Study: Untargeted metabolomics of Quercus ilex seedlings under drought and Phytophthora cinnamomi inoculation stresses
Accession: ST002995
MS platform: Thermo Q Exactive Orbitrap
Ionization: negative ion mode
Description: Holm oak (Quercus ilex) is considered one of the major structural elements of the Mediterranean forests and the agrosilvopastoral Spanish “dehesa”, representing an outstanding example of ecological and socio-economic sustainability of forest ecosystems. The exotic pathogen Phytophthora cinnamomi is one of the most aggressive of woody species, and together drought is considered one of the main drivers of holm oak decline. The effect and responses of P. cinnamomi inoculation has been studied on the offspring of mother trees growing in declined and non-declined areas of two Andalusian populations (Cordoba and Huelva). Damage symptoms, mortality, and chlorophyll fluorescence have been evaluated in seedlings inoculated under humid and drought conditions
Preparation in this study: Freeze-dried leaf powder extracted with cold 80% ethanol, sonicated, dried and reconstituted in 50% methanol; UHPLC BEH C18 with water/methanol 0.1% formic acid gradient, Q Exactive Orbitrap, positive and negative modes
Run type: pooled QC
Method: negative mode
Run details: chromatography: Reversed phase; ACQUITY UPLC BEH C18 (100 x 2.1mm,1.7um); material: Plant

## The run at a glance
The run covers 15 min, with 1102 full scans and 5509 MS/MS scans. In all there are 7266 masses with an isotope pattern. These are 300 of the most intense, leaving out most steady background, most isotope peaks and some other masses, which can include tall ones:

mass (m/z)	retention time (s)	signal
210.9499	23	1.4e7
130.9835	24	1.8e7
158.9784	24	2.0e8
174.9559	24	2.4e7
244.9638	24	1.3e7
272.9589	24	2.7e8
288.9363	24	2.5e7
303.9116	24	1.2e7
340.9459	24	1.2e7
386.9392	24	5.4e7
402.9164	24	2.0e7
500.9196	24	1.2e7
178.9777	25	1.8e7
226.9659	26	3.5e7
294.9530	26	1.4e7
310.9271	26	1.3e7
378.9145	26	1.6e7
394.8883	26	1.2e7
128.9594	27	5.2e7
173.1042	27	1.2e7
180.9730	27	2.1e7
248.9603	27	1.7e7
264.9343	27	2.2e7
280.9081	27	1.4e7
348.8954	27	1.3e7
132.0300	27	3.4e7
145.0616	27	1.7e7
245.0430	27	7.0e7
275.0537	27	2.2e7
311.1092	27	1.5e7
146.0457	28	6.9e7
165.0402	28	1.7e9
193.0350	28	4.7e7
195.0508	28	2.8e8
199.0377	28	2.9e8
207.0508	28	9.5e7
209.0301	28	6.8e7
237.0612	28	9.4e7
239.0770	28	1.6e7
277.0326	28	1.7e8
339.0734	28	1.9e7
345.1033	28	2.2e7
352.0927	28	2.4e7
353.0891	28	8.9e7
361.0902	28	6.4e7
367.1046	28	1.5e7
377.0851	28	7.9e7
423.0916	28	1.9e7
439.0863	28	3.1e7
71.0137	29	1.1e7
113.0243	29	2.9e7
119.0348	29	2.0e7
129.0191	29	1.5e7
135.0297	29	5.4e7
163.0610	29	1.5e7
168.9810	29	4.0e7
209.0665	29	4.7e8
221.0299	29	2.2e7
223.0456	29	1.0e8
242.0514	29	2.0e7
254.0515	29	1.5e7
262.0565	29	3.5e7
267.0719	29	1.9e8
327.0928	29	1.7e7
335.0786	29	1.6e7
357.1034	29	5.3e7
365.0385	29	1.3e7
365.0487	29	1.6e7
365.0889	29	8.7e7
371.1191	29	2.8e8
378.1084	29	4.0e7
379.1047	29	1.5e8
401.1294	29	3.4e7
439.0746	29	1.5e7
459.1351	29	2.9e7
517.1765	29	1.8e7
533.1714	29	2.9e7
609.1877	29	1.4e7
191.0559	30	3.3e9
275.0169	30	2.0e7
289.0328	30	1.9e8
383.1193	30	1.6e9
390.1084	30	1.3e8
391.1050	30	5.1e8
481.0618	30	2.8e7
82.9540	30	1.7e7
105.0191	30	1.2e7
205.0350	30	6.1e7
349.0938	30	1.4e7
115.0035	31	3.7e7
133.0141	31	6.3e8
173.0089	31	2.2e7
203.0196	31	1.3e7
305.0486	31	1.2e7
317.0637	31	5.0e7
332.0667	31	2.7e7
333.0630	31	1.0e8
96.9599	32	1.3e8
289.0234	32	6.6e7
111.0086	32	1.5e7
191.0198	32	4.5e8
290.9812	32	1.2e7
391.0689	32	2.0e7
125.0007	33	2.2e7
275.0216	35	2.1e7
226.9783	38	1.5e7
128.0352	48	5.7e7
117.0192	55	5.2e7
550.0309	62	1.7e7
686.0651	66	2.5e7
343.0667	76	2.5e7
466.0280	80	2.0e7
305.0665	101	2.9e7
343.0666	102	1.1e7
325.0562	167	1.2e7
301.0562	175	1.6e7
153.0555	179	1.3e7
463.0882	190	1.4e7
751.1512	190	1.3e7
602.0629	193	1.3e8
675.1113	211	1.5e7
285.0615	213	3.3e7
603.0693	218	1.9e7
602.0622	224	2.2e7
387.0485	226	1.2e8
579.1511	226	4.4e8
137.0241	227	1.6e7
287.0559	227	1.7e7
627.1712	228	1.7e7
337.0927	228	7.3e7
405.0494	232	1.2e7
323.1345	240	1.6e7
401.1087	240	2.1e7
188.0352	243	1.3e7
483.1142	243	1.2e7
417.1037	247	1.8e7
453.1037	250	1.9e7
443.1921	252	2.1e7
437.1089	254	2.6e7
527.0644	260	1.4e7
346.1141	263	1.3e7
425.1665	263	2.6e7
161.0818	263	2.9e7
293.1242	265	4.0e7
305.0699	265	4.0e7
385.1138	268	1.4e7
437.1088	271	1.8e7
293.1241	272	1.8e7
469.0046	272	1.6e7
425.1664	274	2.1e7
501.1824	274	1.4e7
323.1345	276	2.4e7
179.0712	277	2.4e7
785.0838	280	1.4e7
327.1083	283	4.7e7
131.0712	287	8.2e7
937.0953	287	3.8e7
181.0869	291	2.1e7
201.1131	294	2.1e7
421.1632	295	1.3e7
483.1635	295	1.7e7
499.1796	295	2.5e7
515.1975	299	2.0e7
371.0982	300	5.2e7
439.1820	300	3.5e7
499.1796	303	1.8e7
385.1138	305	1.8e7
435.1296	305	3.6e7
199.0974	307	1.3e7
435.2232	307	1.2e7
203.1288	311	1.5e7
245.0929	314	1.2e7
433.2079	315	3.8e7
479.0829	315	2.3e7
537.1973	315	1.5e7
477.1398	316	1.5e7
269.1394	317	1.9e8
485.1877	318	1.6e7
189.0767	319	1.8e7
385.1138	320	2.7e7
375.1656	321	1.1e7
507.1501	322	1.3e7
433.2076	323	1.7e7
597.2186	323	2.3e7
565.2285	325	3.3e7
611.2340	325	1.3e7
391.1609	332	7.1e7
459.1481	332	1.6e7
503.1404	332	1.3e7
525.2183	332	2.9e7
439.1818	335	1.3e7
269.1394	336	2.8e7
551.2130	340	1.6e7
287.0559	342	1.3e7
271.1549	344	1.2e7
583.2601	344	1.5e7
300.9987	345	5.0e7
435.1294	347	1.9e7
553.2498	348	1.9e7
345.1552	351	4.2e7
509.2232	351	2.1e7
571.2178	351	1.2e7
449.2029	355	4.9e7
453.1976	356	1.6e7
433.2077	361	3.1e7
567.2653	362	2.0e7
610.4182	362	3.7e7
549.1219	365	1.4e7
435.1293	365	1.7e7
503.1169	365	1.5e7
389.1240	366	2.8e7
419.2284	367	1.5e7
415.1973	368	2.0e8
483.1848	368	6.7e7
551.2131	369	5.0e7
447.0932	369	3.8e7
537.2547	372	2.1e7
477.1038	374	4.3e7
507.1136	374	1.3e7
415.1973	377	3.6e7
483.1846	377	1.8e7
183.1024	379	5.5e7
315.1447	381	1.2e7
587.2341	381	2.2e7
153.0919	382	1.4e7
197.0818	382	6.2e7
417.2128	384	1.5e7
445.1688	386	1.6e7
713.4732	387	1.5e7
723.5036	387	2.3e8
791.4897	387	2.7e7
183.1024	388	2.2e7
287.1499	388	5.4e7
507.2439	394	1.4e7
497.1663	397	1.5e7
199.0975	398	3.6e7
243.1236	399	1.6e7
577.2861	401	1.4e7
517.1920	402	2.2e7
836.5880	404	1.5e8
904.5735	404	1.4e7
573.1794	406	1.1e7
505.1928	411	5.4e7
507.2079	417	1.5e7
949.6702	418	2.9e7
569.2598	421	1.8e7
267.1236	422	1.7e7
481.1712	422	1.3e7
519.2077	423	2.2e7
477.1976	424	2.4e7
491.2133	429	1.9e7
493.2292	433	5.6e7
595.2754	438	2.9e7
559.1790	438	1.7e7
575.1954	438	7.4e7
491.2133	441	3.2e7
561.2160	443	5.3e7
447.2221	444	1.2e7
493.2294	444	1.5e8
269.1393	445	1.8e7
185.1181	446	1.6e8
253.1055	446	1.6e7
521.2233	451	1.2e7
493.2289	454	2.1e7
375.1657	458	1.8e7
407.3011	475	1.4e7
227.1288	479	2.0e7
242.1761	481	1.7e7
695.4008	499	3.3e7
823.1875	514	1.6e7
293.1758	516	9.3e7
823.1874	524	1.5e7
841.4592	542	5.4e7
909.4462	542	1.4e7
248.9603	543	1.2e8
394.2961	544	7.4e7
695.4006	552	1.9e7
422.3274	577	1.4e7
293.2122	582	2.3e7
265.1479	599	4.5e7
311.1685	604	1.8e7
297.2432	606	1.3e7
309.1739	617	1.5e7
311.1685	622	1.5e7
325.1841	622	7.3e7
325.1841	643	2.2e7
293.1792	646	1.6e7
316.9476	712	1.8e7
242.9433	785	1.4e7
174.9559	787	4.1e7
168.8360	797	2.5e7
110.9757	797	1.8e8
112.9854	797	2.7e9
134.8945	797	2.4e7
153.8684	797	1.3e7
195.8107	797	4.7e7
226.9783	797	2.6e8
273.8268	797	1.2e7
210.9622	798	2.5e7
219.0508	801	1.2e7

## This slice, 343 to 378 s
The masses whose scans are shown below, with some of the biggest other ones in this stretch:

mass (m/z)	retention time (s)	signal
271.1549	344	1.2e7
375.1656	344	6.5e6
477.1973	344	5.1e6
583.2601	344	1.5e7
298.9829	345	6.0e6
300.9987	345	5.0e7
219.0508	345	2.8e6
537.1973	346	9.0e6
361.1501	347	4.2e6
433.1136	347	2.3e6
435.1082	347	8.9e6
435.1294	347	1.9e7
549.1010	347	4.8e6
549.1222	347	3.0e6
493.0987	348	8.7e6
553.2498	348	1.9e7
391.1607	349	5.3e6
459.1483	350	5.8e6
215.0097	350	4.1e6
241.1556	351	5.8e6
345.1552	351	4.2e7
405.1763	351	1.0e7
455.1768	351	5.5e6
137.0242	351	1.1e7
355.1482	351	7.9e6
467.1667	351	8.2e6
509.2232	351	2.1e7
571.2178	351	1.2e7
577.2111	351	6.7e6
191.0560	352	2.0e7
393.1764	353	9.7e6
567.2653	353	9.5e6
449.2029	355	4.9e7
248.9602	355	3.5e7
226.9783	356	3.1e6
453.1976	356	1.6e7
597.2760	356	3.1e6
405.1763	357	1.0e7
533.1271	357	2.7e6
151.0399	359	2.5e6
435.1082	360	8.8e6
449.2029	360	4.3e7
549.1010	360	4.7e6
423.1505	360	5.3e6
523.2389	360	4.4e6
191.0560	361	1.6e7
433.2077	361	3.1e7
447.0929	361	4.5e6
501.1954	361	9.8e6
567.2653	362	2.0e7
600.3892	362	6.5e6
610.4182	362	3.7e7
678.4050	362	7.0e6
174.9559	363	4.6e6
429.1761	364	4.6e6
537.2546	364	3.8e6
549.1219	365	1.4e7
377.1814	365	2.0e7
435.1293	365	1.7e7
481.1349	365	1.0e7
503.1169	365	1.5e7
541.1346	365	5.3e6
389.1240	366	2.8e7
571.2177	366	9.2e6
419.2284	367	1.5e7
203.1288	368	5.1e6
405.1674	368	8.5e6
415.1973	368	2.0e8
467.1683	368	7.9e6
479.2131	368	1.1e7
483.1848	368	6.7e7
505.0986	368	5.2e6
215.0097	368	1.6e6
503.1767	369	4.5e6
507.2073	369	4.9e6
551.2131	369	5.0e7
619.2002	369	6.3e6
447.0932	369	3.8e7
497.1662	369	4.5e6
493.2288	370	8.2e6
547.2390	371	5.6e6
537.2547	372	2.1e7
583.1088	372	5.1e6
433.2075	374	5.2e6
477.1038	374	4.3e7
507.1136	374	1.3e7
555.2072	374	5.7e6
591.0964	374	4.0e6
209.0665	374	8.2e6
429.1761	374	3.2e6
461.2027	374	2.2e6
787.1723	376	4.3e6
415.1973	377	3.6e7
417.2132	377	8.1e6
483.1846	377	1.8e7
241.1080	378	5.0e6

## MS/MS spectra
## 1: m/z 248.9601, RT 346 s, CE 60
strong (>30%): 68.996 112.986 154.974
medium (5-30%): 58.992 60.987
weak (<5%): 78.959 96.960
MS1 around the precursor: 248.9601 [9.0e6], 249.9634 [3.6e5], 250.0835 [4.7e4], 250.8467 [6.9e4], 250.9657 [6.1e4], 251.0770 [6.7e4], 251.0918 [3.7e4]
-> Composition C4F6NaO4-; not identified further. This ion alone may not settle the call. Confidence 0.96.
Annotated peaks: 68.996 CF3-; 112.986 C2F3O2-; 154.974 C2F4NaO2-

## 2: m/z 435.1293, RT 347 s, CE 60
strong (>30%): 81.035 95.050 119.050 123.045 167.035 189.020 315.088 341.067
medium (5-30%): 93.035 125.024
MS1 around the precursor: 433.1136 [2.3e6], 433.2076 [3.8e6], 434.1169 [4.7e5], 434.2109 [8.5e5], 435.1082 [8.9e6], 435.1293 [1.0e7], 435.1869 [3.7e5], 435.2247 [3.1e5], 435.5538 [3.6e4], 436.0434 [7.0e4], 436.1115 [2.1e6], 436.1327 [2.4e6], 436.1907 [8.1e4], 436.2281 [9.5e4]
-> Formula C21H24O10, ion [M-H]-. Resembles Nothofagin (O=C(CCc1ccc(O)cc1)c1c(O)cc(O)c(C2OC(CO)C(O)C(O)C2O)c1O) but not peak for peak; possibly an isomer. (Phenylpropanoids and polyketides > Linear 1,3-diarylpropanoids).
Annotated peaks: 81.035 C5H5O-; 93.035 C6H5O-; 95.050 C6H7O-; 119.050 C8H7O-; 123.045 C7H7O2-; 125.024 C6H5O3-; 167.035 C8H7O4-; 315.088 C17H15O6-

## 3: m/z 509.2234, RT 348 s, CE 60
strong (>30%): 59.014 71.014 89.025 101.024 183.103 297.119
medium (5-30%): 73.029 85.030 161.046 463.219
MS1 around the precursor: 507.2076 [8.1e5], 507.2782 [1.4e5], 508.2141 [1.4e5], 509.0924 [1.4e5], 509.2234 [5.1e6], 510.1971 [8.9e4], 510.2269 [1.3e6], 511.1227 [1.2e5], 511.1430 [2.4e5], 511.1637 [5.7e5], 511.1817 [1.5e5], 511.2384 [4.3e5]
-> Composition C22H37O13-; not identified further. Confidence 1.00. Likely class: Prenol lipids.
Annotated peaks: 59.014 C2H3O2-; 71.014 C3H3O2-; 73.029 C3H5O2-; 85.030 C4H5O2-; 89.025 C3H5O3-; 101.024 C4H5O3-; 161.046 C6H9O5-; 183.103 C10H15O3-; 297.119 C11H21O9-; 463.219 C21H35O11-

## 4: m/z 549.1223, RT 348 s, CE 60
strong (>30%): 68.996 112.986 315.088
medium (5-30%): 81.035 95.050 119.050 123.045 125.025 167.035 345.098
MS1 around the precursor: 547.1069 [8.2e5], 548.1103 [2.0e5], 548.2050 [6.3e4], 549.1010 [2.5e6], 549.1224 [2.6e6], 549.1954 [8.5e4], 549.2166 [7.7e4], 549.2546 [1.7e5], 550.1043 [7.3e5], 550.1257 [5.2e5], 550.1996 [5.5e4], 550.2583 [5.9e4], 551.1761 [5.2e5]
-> Comes out with scan 2, and the two masses fit one molecule, C21H24O10, as [M-H]- there and [M+CF3COO]- here. That would make the ion C23H24F3O12-.
Annotated peaks: 68.996 CF3-; 81.035 C5H5O-; 95.050 C6H7O-; 112.986 C2F3O2-; 119.050 C8H7O-; 123.045 C7H7O2-; 125.025 C6H5O3-; 167.035 C8H7O4-; 315.088 C17H15O6-; 345.098 C18H17O7-

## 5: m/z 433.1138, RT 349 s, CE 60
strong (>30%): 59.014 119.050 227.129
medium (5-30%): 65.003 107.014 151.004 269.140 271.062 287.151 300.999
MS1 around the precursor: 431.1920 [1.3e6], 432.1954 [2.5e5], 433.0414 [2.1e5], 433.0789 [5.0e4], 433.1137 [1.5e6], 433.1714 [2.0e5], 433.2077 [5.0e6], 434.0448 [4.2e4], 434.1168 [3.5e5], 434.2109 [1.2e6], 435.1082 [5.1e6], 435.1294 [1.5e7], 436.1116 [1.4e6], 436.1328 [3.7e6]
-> [M-H]- of C21H22O10; probably naringenin-7-O-glucoside, O=C1CC(c2ccc(O)cc2)Oc2cc(OC3OC(CO)C(O)C(O)C3O)cc(O)c21 or a near isomer. Confidence 0.76. The spectrum may be mixed.
Annotated peaks: 59.014 C2H3O2-; 65.003 C4HO-; 119.050 C8H7O-; 271.062 C15H11O5-
Possible structures for C21H22O10 [M-H]- (probability): naringenin-7-O-glucoside, O=C1CC(c2ccc(O)cc2)Oc2cc(OC3OC(CO)C(O)C(O)C3O)cc(O)c21 0.26; Choerospondin, O=C1CC(c2ccc(OC3OC(CO)C(O)C(O)C3O)cc2)Oc2cc(O)cc(O)c21 0.11; O=C1CC(c2ccc(O)cc2)Oc2cc(OC3C(O)OC(CO)C(O)C3O)cc(O)c21 0.04; none of these 0.59

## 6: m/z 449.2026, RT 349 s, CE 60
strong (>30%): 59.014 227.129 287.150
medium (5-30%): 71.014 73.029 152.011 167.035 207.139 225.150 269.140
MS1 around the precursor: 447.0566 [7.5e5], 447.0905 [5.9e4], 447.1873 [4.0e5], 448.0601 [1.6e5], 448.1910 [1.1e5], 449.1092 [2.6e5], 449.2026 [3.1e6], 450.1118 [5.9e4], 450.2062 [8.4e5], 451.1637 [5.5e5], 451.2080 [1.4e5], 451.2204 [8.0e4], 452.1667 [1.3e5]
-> Likely formula C20H34O11 ([M-H]-, ion C20H33O11-). Confidence 0.97.
Annotated peaks: 59.014 C2H3O2-; 71.014 C3H3O2-; 73.029 C3H5O2-; 167.035 C8H7O4-; 207.139 C13H19O2-; 225.150 C13H21O3-; 227.129 C12H19O4-; 269.140 C14H21O5-; 287.150 C14H23O6-

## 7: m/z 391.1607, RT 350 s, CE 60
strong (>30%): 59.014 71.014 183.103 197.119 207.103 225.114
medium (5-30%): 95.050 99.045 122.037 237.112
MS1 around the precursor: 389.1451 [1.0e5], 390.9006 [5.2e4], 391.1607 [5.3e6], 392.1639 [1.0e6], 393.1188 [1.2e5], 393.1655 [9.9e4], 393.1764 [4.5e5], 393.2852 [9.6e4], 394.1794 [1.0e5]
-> Composition C17H27O10-; not identified further. Confidence 0.99.
Annotated peaks: 59.014 C2H3O2-; 71.014 C3H3O2-; 95.050 C6H7O-; 99.045 C5H7O2-; 122.037 C7H6O2-•; 183.103 C10H15O3-; 197.119 C11H17O3-; 207.103 C12H15O3-; 225.114 C12H17O4-

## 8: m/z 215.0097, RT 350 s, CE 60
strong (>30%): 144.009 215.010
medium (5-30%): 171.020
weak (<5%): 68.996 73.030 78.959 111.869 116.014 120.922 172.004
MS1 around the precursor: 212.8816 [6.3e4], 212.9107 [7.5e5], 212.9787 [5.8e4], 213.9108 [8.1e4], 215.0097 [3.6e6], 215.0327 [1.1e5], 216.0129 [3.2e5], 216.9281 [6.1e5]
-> Likely formula C10H4N2O4 ([M-H]-, ion C10H3N2O4-). Confidence 0.99.
Possible structures for C10H4N2O4 [M-H]- (probability): pyrrolo[3,4-f]isoindole-1,3,5,7-tetrone, O=c1[nH]c(=O)c2cc3c(=O)[nH]c(=O)c3cc12 0.49; pyrrolo[3,4-e]isoindole-1,3,6,8-tetrone, O=c1[nH]c(=O)c2c1ccc1c(=O)[nH]c(=O)c12 0.11; 3,5-diiminofuro[3,4-f][2]benzofuran-1,7-dione, N=c1oc(=O)c2cc3c(=O)oc(=N)c3cc12 0.04; none of these 0.36

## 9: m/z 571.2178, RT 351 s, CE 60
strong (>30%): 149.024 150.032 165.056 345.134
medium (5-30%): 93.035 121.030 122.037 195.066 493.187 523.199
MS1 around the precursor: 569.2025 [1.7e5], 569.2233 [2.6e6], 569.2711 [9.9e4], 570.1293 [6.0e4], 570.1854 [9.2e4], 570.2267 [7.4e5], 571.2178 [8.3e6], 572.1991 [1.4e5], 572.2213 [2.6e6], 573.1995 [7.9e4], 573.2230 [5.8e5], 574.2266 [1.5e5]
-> Likely formula C30H36O11 ([M-H]-, ion C30H35O11-). Confidence 0.99.
Annotated peaks: 93.035 C6H5O-; 121.030 C7H5O2-; 122.037 C7H6O2-•; 149.024 C8H5O3-; 150.032 C8H6O3-•; 165.056 C9H9O3-; 195.066 C10H11O4-; 345.134 C19H21O6-; 493.187 C28H29O8-

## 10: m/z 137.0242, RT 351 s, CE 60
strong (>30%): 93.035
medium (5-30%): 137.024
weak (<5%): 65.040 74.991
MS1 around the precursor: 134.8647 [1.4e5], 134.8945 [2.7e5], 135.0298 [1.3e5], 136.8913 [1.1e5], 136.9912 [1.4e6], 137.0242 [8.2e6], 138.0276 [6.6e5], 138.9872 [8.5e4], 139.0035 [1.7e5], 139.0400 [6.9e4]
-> Composition C7H5O3-; not identified further. Confidence 1.00.
Annotated peaks: 93.035 C6H5O-; 137.024 precursor

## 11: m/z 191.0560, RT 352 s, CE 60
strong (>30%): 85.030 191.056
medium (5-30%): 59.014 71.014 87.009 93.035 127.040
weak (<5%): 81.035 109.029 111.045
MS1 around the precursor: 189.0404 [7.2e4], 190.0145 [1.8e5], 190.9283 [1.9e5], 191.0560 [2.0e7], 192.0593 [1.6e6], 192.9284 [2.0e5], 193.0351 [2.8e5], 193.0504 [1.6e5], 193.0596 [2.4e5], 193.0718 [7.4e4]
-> [M-H]- of Quinic acid (C7H12O6); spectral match. O=C(O)C1(O)CC(O)C(O)C(O)C1 A positional isomer or stereoisomer could give the same spectrum. Compound class: Organooxygen compounds.
Annotated peaks: 59.014 C2H3O2- acetate or sugar cross-ring ion; 71.014 C3H3O2-; 81.035 C5H5O-; 85.030 C4H5O2-; 87.009 C3H3O3-; 93.035 C6H5O-; 109.029 C6H5O2-; 111.045 C6H7O2-; 127.040 C6H7O3-; 191.056 precursor

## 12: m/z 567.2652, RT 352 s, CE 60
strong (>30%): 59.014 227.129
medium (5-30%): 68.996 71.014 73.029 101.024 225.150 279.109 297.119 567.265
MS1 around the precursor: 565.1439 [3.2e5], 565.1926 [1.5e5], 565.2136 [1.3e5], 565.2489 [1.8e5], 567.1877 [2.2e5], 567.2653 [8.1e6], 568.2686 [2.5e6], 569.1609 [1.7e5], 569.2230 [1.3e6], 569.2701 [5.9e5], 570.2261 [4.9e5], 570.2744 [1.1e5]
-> Composition C25H43O14-; not identified further. Confidence 1.00.
Annotated peaks: 59.014 C2H3O2-; 71.014 C3H3O2-; 73.029 C3H5O2-; 101.024 C4H5O3-; 225.150 C13H21O3-; 227.129 C12H19O4-; 279.109 C11H19O8-; 297.119 C11H21O9-; 567.265 precursor

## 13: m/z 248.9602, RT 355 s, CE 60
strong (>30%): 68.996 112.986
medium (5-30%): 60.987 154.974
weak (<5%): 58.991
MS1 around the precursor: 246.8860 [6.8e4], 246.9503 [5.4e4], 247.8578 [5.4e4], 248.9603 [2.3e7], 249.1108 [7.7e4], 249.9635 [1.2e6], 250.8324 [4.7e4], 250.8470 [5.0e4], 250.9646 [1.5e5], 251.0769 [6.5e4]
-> Composition C4F6NaO4-; not identified further. This ion alone may not settle the call. Confidence 0.96.
Annotated peaks: 68.996 CF3-; 112.986 C2F3O2-; 154.974 C2F4NaO2-

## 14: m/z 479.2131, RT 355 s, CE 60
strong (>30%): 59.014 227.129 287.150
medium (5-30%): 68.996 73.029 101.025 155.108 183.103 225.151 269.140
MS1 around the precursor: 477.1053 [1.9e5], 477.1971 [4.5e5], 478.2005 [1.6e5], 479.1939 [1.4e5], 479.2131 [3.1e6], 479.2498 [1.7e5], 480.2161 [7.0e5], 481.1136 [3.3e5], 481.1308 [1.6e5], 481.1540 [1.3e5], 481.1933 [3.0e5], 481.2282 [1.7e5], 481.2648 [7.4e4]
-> Composition C21H35O12-; not identified further. Confidence 1.00.
Annotated peaks: 59.014 C2H3O2-; 73.029 C3H5O2-; 101.025 C4H5O3-; 155.108 C9H15O2-; 183.103 C10H15O3-; 225.151 C13H21O3-; 227.129 C12H19O4-; 269.140 C14H21O5-; 287.150 C14H23O6-

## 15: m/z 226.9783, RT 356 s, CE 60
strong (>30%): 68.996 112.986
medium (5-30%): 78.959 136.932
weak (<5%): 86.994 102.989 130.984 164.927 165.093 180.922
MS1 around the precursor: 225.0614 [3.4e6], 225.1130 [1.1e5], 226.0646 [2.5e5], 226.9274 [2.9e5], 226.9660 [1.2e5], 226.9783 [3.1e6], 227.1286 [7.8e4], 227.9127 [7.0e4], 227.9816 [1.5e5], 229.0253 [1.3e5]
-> Composition C4HF6O4-; not identified further. Confidence 0.98. Likely class: Carboxylic acids and derivatives.
Annotated peaks: 68.996 CF3-; 112.986 C2F3O2-

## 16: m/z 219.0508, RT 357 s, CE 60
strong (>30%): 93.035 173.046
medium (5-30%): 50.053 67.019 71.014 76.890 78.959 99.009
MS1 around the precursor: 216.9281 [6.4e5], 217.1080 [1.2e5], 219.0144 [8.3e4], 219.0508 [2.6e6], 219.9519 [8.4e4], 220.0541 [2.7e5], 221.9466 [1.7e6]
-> Composition C8H11O7-; not identified further. Confidence 0.99. Likely class: Organooxygen compounds.
Annotated peaks: 67.019 C4H3O-; 71.014 C3H3O2-; 93.035 C6H5O-; 99.009 C4H3O3-; 173.046 C7H9O5-

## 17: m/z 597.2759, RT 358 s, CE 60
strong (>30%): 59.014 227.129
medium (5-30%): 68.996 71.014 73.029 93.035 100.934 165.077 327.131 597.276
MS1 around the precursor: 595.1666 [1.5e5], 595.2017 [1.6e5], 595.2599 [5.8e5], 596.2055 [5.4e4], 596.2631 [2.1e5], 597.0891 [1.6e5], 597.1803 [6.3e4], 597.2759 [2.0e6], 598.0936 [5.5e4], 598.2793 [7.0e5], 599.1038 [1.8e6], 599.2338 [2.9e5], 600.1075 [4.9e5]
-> Best ion formula, uncertain: C26H45O15-. Confidence 0.87.
Annotated peaks: 59.014 C2H3O2-; 71.014 C3H3O2-; 73.029 C3H5O2-; 93.035 C6H5O-; 165.077 C6H13O5-; 227.129 C12H19O4-; 327.131 C12H23O10-; 597.276 precursor

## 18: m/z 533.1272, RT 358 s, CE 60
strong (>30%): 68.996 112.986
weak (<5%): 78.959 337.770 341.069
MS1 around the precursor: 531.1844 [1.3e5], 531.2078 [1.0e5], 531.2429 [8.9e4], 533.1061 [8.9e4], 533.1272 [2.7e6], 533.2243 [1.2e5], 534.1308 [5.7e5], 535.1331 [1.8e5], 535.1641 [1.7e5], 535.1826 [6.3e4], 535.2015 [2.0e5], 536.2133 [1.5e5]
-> Likely formula C21H24O9 ([M+CF3COO]-, ion C23H24F3O11-). Confidence 0.90. Likely class: Organooxygen compounds. This ion alone may not settle the call.
Annotated peaks: 68.996 CF3-; 112.986 C2F3O2-

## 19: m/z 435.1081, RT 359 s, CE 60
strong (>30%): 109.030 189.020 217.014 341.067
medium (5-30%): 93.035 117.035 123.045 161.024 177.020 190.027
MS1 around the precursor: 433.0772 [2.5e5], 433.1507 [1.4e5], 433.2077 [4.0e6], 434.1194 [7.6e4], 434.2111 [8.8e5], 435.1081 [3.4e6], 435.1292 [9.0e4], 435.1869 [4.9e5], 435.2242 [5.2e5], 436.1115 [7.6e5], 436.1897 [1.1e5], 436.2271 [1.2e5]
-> Likely formula C24H20O8 ([M-H]-, ion C24H19O8-). Confidence 0.98. Likely class: Flavonoids.
Annotated peaks: 93.035 C6H5O-; 109.030 C6H5O2-; 117.035 C8H5O-; 123.045 C7H7O2-; 161.024 C9H5O3-; 177.020 C9H5O4-; 190.027 C10H6O4-•; 341.067 C18H13O7-
Possible structures for C24H20O8 [M-H]- (probability): O=C1CC(c2ccc(O)cc2)c2c(O)cc3c(c2O1)CC(O)C(c1ccc(O)c(O)c1)O3 (in silico) 0.09; O=C1CC(c2ccc(O)cc2)c2c(cc(O)c3c2OC(c2ccc(O)c(O)c2)C(O)C3)O1 0.08; none of these 0.83

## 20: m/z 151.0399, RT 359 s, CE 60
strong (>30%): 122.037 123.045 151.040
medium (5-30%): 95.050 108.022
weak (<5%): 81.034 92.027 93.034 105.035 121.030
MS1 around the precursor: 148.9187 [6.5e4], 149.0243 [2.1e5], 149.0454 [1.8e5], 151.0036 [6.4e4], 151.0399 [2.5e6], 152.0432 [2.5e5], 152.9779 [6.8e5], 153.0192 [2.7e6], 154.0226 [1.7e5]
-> Composition C8H7O3-; not identified further. Confidence 1.00.
Annotated peaks: 93.034 C6H5O-; 95.050 C6H7O-; 105.035 C7H5O-; 108.022 C6H4O2-•; 122.037 C7H6O2-•; 123.045 C7H7O2-; 151.040 precursor

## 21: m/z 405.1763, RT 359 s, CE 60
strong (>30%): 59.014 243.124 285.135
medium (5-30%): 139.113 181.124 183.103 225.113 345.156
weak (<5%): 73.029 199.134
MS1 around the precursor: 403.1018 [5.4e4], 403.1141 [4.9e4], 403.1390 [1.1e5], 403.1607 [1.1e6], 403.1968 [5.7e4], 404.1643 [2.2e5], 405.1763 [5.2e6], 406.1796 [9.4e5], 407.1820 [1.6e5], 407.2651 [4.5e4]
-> Composition C18H29O10-; not identified further. Confidence 1.00.
Annotated peaks: 59.014 C2H3O2-; 73.029 C3H5O2-; 139.113 C9H15O-; 181.124 C11H17O2-; 183.103 C10H15O3-; 225.113 C12H17O4-; 243.124 C12H19O5-; 285.135 C14H21O6-; 345.156 C16H25O8-

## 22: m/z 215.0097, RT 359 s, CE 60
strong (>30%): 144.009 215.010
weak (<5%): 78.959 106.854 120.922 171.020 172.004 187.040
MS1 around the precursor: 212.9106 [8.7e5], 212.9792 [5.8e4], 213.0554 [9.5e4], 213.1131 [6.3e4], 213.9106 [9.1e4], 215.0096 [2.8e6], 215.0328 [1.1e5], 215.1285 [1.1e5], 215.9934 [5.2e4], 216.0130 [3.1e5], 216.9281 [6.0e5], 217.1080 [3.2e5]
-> Likely formula C10H4N2O4 ([M-H]-, ion C10H3N2O4-). Confidence 0.99.
Possible structures for C10H4N2O4 [M-H]- (probability): pyrrolo[3,4-f]isoindole-1,3,5,7-tetrone, O=c1[nH]c(=O)c2cc3c(=O)[nH]c(=O)c3cc12 0.49; pyrrolo[3,4-e]isoindole-1,3,6,8-tetrone, O=c1[nH]c(=O)c2c1ccc1c(=O)[nH]c(=O)c12 0.11; 3,5-diiminofuro[3,4-f][2]benzofuran-1,7-dione, N=c1oc(=O)c2cc3c(=O)oc(=N)c3cc12 0.04; none of these 0.36

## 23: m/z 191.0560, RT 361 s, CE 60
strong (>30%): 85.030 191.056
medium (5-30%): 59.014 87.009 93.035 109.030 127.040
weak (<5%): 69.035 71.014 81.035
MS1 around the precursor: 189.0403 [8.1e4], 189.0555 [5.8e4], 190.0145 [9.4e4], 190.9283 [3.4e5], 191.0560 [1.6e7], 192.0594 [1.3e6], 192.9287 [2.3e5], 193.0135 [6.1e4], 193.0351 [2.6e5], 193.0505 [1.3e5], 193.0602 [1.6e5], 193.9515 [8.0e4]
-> [M-H]- of Quinic acid (C7H12O6); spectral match. O=C(O)C1(O)CC(O)C(O)C(O)C1 No standard was run, so an isomer is possible. Belongs to Organic oxygen compounds / Organooxygen compounds.
Annotated peaks: 59.014 C2H3O2- acetate or sugar cross-ring ion; 69.035 C4H5O-; 71.014 C3H3O2-; 81.035 C5H5O-; 85.030 C4H5O2-; 87.009 C3H3O3-; 93.035 C6H5O-; 109.030 C6H5O2-; 127.040 C6H7O3-; 191.056 precursor

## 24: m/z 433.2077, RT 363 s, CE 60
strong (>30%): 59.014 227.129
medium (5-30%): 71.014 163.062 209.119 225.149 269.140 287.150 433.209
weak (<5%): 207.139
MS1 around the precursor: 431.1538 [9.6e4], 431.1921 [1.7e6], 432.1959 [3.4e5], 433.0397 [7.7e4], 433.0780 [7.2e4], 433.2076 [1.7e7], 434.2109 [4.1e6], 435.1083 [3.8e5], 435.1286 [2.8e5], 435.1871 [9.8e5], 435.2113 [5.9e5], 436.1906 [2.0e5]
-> Likely formula C20H34O10 ([M-H]-, ion C20H33O10-). Confidence 0.99.
Annotated peaks: 59.014 C2H3O2-; 71.014 C3H3O2-; 163.062 C6H11O5-; 207.139 C13H19O2-; 209.119 C12H17O3-; 225.149 C13H21O3-; 227.129 C12H19O4-; 269.140 C14H21O5-; 287.150 C14H23O6-; 433.209 precursor

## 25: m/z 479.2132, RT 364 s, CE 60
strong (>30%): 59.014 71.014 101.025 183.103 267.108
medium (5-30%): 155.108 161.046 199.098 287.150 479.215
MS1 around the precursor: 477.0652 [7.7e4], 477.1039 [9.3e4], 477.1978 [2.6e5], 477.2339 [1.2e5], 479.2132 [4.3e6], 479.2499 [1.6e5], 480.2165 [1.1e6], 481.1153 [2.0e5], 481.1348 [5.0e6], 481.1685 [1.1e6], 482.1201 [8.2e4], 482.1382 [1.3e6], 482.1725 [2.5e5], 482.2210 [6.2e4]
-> Composition C21H35O12-; not identified further. Confidence 1.00.
Annotated peaks: 59.014 C2H3O2-; 71.014 C3H3O2-; 101.025 C4H5O3-; 155.108 C9H15O2-; 161.046 C6H9O5-; 183.103 C10H15O3-; 199.098 C10H15O4-; 267.108 C10H19O8-; 287.150 C14H23O6-; 479.215 precursor

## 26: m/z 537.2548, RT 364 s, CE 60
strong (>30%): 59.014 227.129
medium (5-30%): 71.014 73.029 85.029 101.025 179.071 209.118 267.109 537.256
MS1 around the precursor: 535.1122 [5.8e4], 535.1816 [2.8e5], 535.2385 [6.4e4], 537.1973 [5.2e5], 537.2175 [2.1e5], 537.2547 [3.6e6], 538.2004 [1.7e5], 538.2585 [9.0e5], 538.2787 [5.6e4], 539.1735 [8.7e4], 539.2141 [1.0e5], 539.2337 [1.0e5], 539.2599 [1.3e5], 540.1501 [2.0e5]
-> Likely formula C24H42O13 ([M-H]-, ion C24H41O13-). Confidence 0.94.
Annotated peaks: 59.014 C2H3O2-; 71.014 C3H3O2-; 73.029 C3H5O2-; 85.029 C4H5O2-; 101.025 C4H5O3-; 179.071 C10H11O3-; 209.118 C12H17O3-; 227.129 C12H19O4-; 267.109 C10H19O8-; 537.256 precursor

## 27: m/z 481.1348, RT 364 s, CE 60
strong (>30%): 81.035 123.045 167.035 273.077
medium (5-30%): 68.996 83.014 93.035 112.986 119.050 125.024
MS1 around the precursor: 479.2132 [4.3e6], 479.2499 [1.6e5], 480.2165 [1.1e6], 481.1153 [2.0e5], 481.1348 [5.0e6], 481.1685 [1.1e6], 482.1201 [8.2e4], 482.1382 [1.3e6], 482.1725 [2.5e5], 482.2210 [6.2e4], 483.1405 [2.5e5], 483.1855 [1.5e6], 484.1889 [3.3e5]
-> Level 3: C21H24O10 | [M+HCOO]- | Phloridzin or isomer | O=C(CCc1ccc(O)cc1)c1c(O)cc(O)cc1OC1OC(CO)C(O)C(O)C1O Ambiguous: Trilobatin (O=C(CCc1ccc(O)cc1)c1c(O)cc(OC2OC(CO)C(O)C(O)C2O)cc1O) fits too. Class: Flavonoids.
Annotated peaks: 81.035 C5H5O-; 83.014 C4H3O2-; 93.035 C6H5O-; 119.050 C8H7O-; 123.045 C7H7O2-; 125.024 C6H5O3-; 167.035 C8H7O4-; 273.077 C15H13O5-

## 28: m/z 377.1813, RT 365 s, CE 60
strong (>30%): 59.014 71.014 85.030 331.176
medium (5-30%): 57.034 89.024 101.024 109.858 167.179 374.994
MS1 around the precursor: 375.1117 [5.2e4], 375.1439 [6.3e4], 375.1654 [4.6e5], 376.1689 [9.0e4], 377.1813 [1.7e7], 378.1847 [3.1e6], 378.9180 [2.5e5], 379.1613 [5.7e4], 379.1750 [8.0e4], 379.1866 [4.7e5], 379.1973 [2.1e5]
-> Composition C17H29O9-; not identified further. Confidence 0.98.
Annotated peaks: 57.034 C3H5O-; 59.014 C2H3O2-; 71.014 C3H3O2-; 85.030 C4H5O2-; 89.024 C3H5O3-; 101.024 C4H5O3-; 331.176 C16H27O7-

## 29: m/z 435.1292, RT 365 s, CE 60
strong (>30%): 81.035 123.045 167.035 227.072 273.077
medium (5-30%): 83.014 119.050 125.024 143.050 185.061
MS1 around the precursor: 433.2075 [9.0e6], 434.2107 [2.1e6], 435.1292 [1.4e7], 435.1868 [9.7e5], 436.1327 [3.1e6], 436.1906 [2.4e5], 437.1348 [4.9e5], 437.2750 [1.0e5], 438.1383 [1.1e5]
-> Appears at about the same time as scan 27, and together they fit one molecule, C21H24O10, as [M+HCOO]- there and [M-H]- here. The ion is then C21H23O10-.
Annotated peaks: 81.035 C5H5O-; 83.014 C4H3O2-; 119.050 C8H7O-; 123.045 C7H7O2-; 125.024 C6H5O3-; 143.050 C10H7O-; 167.035 C8H7O4-; 185.061 C12H9O2-; 227.072 C14H11O3-; 273.077 C15H13O5-

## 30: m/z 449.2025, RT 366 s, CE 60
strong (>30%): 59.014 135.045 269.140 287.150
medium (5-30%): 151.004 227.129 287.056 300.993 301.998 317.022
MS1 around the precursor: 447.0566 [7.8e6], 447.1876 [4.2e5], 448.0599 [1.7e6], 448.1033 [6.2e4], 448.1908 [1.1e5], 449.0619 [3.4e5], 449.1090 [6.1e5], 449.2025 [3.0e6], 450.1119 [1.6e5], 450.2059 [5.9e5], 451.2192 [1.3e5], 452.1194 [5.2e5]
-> Composition C20H33O11-; not identified further. Confidence 0.99.
Annotated peaks: 59.014 C2H3O2-; 135.045 C8H7O2-; 227.129 C12H19O4-; 269.140 C14H21O5-; 287.150 C14H23O6-

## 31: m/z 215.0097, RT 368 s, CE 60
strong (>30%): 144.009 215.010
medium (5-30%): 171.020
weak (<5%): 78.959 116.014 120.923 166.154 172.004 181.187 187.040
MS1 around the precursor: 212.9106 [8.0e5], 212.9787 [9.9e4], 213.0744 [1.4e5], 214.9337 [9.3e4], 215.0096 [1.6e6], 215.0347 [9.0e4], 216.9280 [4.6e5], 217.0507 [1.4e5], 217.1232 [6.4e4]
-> Likely formula C10H4N2O4 ([M-H]-, ion C10H3N2O4-). Confidence 0.98.
Possible structures for C10H4N2O4 [M-H]- (probability): pyrrolo[3,4-f]isoindole-1,3,5,7-tetrone, O=c1[nH]c(=O)c2cc3c(=O)[nH]c(=O)c3cc12 0.49; pyrrolo[3,4-e]isoindole-1,3,6,8-tetrone, O=c1[nH]c(=O)c2c1ccc1c(=O)[nH]c(=O)c12 0.11; 3,5-diiminofuro[3,4-f][2]benzofuran-1,7-dione, N=c1oc(=O)c2cc3c(=O)oc(=N)c3cc12 0.04; none of these 0.36

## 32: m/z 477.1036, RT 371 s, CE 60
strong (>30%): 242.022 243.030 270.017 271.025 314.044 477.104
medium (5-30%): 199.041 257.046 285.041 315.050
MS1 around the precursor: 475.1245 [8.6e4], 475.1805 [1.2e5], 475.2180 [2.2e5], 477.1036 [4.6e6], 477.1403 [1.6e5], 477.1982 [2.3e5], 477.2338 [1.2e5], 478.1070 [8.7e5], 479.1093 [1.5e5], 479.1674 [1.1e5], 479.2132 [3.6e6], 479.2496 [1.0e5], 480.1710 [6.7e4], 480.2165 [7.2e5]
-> Putatively Isorhamnetin-3-O-glucoside (C22H22O12, [M-H]-): COc1cc(-c2oc3cc(O)cc(O)c3c(=O)c2OC2OC(CO)C(O)C(O)C2O)ccc1O No standard was run, so an isomer is possible. Class: Phenylpropanoids and polyketides > Flavonoids.
Annotated peaks: 199.041 C12H7O3-; 243.030 C13H7O5-; 257.046 C14H9O5-; 285.041 C15H9O6-; 314.044 C16H10O7-•; 315.050 C16H11O7-; 477.104 precursor

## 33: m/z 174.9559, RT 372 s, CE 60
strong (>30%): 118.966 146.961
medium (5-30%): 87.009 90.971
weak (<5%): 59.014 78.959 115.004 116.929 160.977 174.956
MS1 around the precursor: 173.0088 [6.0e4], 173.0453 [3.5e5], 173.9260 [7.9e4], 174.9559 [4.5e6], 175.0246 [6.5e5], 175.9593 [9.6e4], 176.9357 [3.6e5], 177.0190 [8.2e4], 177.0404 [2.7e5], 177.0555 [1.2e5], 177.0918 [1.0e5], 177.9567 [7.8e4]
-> Reads as calcium adduct ion (CaC3H3O6-). Confidence 0.89.

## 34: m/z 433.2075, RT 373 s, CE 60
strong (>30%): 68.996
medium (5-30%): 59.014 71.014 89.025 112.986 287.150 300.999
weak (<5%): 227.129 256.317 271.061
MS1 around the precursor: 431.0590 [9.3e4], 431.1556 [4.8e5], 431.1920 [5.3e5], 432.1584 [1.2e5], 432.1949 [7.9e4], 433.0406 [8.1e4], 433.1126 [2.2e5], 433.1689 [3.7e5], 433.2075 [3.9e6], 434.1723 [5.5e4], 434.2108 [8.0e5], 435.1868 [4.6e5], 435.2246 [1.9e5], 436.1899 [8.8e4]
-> Composition C20H33O10-; not identified further. This scan alone may not settle the call. Much of the strong signal is not assigned to this ion.

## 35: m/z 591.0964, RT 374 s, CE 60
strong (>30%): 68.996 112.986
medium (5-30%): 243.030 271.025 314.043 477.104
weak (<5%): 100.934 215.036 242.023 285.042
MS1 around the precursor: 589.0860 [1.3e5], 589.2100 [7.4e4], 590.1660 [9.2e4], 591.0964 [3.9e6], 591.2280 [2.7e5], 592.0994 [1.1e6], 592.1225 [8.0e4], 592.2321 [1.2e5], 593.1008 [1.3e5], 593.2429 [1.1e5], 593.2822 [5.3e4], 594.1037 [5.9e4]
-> Elutes with scan 32, and the two masses fit one molecule, C22H22O12, as [M-H]- there and [M+CF3COO]- here. So this ion is probably C24H22F3O14-.
Annotated peaks: 68.996 CF3-; 112.986 C2F3O2-; 243.030 C13H7O5-

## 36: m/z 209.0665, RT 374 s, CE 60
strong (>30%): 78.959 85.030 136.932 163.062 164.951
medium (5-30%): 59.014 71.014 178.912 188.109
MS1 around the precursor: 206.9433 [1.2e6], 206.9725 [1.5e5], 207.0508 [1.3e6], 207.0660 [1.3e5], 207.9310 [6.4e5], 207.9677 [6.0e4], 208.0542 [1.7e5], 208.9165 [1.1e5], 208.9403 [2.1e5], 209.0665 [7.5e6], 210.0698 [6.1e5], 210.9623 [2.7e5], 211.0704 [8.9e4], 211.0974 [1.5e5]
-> Composition C7H13O7-; not identified further. Much of the strong signal is not assigned to this ion.

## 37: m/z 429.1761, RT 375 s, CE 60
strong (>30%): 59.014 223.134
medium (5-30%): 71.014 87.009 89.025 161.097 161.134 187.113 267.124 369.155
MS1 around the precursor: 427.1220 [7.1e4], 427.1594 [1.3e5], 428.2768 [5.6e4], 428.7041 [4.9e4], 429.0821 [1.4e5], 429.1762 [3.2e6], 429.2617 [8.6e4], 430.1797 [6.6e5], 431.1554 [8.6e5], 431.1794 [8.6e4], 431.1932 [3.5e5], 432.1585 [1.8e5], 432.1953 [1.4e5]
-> Likely formula C20H30O10 ([M-H]-, ion C20H29O10-). Confidence 0.96.
Annotated peaks: 59.014 C2H3O2-; 71.014 C3H3O2-; 87.009 C3H3O3-; 89.025 C3H5O3-; 161.097 C11H13O-; 161.134 C12H17-; 187.113 C13H15O-; 223.134 C13H19O3-; 267.124 C14H19O5-; 369.155 C18H25O8-

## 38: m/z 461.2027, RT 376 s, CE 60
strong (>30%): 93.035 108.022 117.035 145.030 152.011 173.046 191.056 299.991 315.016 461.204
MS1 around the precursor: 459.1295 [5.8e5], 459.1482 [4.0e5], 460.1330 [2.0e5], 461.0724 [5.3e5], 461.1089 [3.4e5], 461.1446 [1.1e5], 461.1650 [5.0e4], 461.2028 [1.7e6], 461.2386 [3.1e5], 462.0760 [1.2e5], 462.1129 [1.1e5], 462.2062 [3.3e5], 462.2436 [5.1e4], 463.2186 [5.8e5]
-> Composition C21H33O11-; not identified further. This ion alone may not settle the call. Confidence 0.94.
Annotated peaks: 93.035 C6H5O-; 108.022 C6H4O2-•; 117.035 C8H5O-; 145.030 C9H5O2-; 152.011 C7H4O4-•; 173.046 C7H9O5-; 191.056 C7H11O6-; 461.204 precursor

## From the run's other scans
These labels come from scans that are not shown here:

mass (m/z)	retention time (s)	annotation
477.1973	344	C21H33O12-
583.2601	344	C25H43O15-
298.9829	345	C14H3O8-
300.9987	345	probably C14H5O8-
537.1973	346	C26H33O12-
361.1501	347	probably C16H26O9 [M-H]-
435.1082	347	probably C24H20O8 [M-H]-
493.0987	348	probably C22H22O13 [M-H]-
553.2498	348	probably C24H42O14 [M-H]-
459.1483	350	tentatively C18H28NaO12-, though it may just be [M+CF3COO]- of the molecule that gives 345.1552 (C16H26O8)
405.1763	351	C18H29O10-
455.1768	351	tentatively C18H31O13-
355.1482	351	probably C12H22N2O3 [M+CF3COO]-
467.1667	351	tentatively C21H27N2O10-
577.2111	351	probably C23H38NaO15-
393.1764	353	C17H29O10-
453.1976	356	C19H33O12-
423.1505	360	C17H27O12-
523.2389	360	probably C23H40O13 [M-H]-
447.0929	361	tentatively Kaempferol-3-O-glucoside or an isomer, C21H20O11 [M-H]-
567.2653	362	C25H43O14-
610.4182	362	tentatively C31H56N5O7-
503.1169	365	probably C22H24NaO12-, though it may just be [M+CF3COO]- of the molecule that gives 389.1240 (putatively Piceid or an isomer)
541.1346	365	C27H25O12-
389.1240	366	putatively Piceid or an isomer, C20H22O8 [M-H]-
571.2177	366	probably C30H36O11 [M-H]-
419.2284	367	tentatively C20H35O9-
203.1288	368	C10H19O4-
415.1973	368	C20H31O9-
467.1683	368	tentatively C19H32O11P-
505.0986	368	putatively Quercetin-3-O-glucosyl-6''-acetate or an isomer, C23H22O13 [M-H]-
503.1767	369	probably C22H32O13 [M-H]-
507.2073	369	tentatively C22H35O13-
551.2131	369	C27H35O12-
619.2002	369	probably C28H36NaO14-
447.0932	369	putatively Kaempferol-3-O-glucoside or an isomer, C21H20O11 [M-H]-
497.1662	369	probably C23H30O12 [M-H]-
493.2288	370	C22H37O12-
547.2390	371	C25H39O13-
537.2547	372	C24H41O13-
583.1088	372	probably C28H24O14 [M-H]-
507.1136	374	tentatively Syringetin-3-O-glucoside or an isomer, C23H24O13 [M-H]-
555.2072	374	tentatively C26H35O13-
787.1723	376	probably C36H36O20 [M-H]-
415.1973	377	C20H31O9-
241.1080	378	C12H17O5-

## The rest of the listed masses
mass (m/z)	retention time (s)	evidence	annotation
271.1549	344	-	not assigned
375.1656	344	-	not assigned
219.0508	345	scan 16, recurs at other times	C8H11O7- (perhaps background, or a peak's tail)
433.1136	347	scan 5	likely naringenin-7-O-glucoside or an isomer, C21H22O10 [M-H]- (the spectrum may be mixed)
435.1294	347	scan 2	tentatively Nothofagin or an isomer, C21H24O10 [M-H]-
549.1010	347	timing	probably [M+CF3COO]- of the molecule that gives 435.1082 (C24H20O8)
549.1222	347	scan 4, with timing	probably [M+CF3COO]- of the molecule that gives 435.1294 (tentatively Nothofagin or an isomer)
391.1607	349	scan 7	C17H27O10-
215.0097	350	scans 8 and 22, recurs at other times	probably C10H4N2O4 [M-H]- (perhaps background, or a peak's tail)
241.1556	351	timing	probably [M-H]- of the molecule that gives 355.1482 (C12H22N2O3)
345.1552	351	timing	probably [M-H]- of the molecule that gives 405.1763 (C16H26O8)
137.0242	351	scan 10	C7H5O3-
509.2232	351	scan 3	C22H37O13-
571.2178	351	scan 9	probably C30H36O11 [M-H]-
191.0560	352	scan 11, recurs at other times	putatively Quinic acid, C7H12O6 [M-H]- (perhaps background, or a peak's tail)
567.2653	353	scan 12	C25H43O14-
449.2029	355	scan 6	probably C20H34O11 [M-H]-
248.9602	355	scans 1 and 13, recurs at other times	probably C4F6NaO4- (perhaps background, or a peak's tail)
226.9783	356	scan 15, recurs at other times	C4HF6O4- (perhaps background, or a peak's tail)
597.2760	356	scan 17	tentatively C26H45O15-
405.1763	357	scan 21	C18H29O10-
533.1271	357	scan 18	probably C21H24O9 [M+CF3COO]-
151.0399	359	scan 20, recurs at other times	C8H7O3- (perhaps background, or a peak's tail)
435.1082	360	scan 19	probably C24H20O8 [M-H]-
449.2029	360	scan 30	C20H33O11-
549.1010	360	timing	probably [M+CF3COO]- of the molecule that gives 435.1082 (C24H20O8)
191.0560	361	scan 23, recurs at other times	putatively Quinic acid, C7H12O6 [M-H]- (perhaps background, or a peak's tail)
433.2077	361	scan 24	probably C20H34O10 [M-H]-
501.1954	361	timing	probably [M-H+HCOONa]- of the molecule that gives 433.2077 (C20H34O10)
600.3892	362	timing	probably [M+Cl]- of the molecule that gives 610.4182 (tentatively C30H55N5O5)
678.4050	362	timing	probably [M+HCOO+HCOONa]- of the molecule that gives 610.4182 (tentatively C30H55N5O5)
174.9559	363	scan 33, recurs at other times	probably a calcium adduct ion (perhaps background, or a peak's tail)
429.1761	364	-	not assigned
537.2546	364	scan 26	probably C24H42O13 [M-H]-
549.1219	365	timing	probably [M+HCOO+HCOONa]- of the molecule that gives 481.1349 (tentatively Phloridzin or an isomer)
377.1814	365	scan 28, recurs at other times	C17H29O9- (perhaps background, or a peak's tail)
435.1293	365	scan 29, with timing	probably [M+HCOO]- of the molecule that gives 389.1240 (putatively Piceid or an isomer)
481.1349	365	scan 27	tentatively Phloridzin or an isomer, C21H24O10 [M+HCOO]-
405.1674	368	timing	probably [M+Cl]- of the molecule that gives 415.1973 (C19H30O7)
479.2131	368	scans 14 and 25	C21H35O12-
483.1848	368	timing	probably [M+HCOO+HCOONa]- of the molecule that gives 415.1973 (C19H30O7)
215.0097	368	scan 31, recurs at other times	probably C10H4N2O4 [M-H]- (perhaps background, or a peak's tail)
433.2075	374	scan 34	probably C20H33O10- (the spectrum may be mixed)
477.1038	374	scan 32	putatively Isorhamnetin-3-O-glucoside or an isomer, C22H22O12 [M-H]-
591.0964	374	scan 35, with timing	probably [M+CF3COO]- of the molecule that gives 477.1038 (putatively Isorhamnetin-3-O-glucoside or an isomer)
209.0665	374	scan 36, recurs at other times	probably C7H13O7- (the spectrum may be mixed) (perhaps background, or a peak's tail)
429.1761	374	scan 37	probably C20H30O10 [M-H]-
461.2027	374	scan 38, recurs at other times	probably C21H33O11- (perhaps background, or a peak's tail)
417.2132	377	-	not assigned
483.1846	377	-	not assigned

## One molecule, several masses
- At 347 s, 2 masses probably come from one molecule, tentatively Nothofagin or an isomer (C21H24O10): 435.1294 [M-H]- and 549.1222 [M+CF3COO]-.
- At 347 s, 2 masses probably come from one molecule, C24H20O8: 435.1082 [M-H]- and 549.1010 [M+CF3COO]-.
- At 351 s, 2 masses probably come from one molecule, C16H26O8: 405.1763 [M+CH3COO]- and 345.1552 [M-H]-.
- At 351 s, 2 masses probably come from one molecule, C12H22N2O3: 355.1482 [M+CF3COO]- and 241.1556 [M-H]-.
- At 360 s, 2 masses probably come from one molecule, C24H20O8: 435.1082 [M-H]- and 549.1010 [M+CF3COO]-.
- At 361 s, 2 masses probably come from one molecule, C20H34O10: 433.2077 [M-H]- and 501.1954 [M-H+HCOONa]-.
- At 362 s, 3 masses probably come from one molecule, C30H55N5O5: 610.4182 [M+HCOO]-, 600.3892 [M+Cl]- and 678.4050 [M+HCOO+HCOONa]-.
- At 365 s, 2 masses probably come from one molecule, tentatively Phloridzin or an isomer (C21H24O10): 481.1349 [M+HCOO]- and 549.1219 [M+HCOO+HCOONa]-.
- At 366 s, 2 masses probably come from one molecule, putatively Piceid or an isomer (C20H22O8): 389.1240 [M-H]- and 435.1293 [M+HCOO]-.
- At 368 s, 3 masses probably come from one molecule, C19H30O7: 415.1973 [M+HCOO]-, 405.1674 [M+Cl]- and 483.1848 [M+HCOO+HCOONa]-.
- At 374 s, 2 masses probably come from one molecule, putatively Isorhamnetin-3-O-glucoside or an isomer (C22H22O12): 477.1038 [M-H]- and 591.0964 [M+CF3COO]-.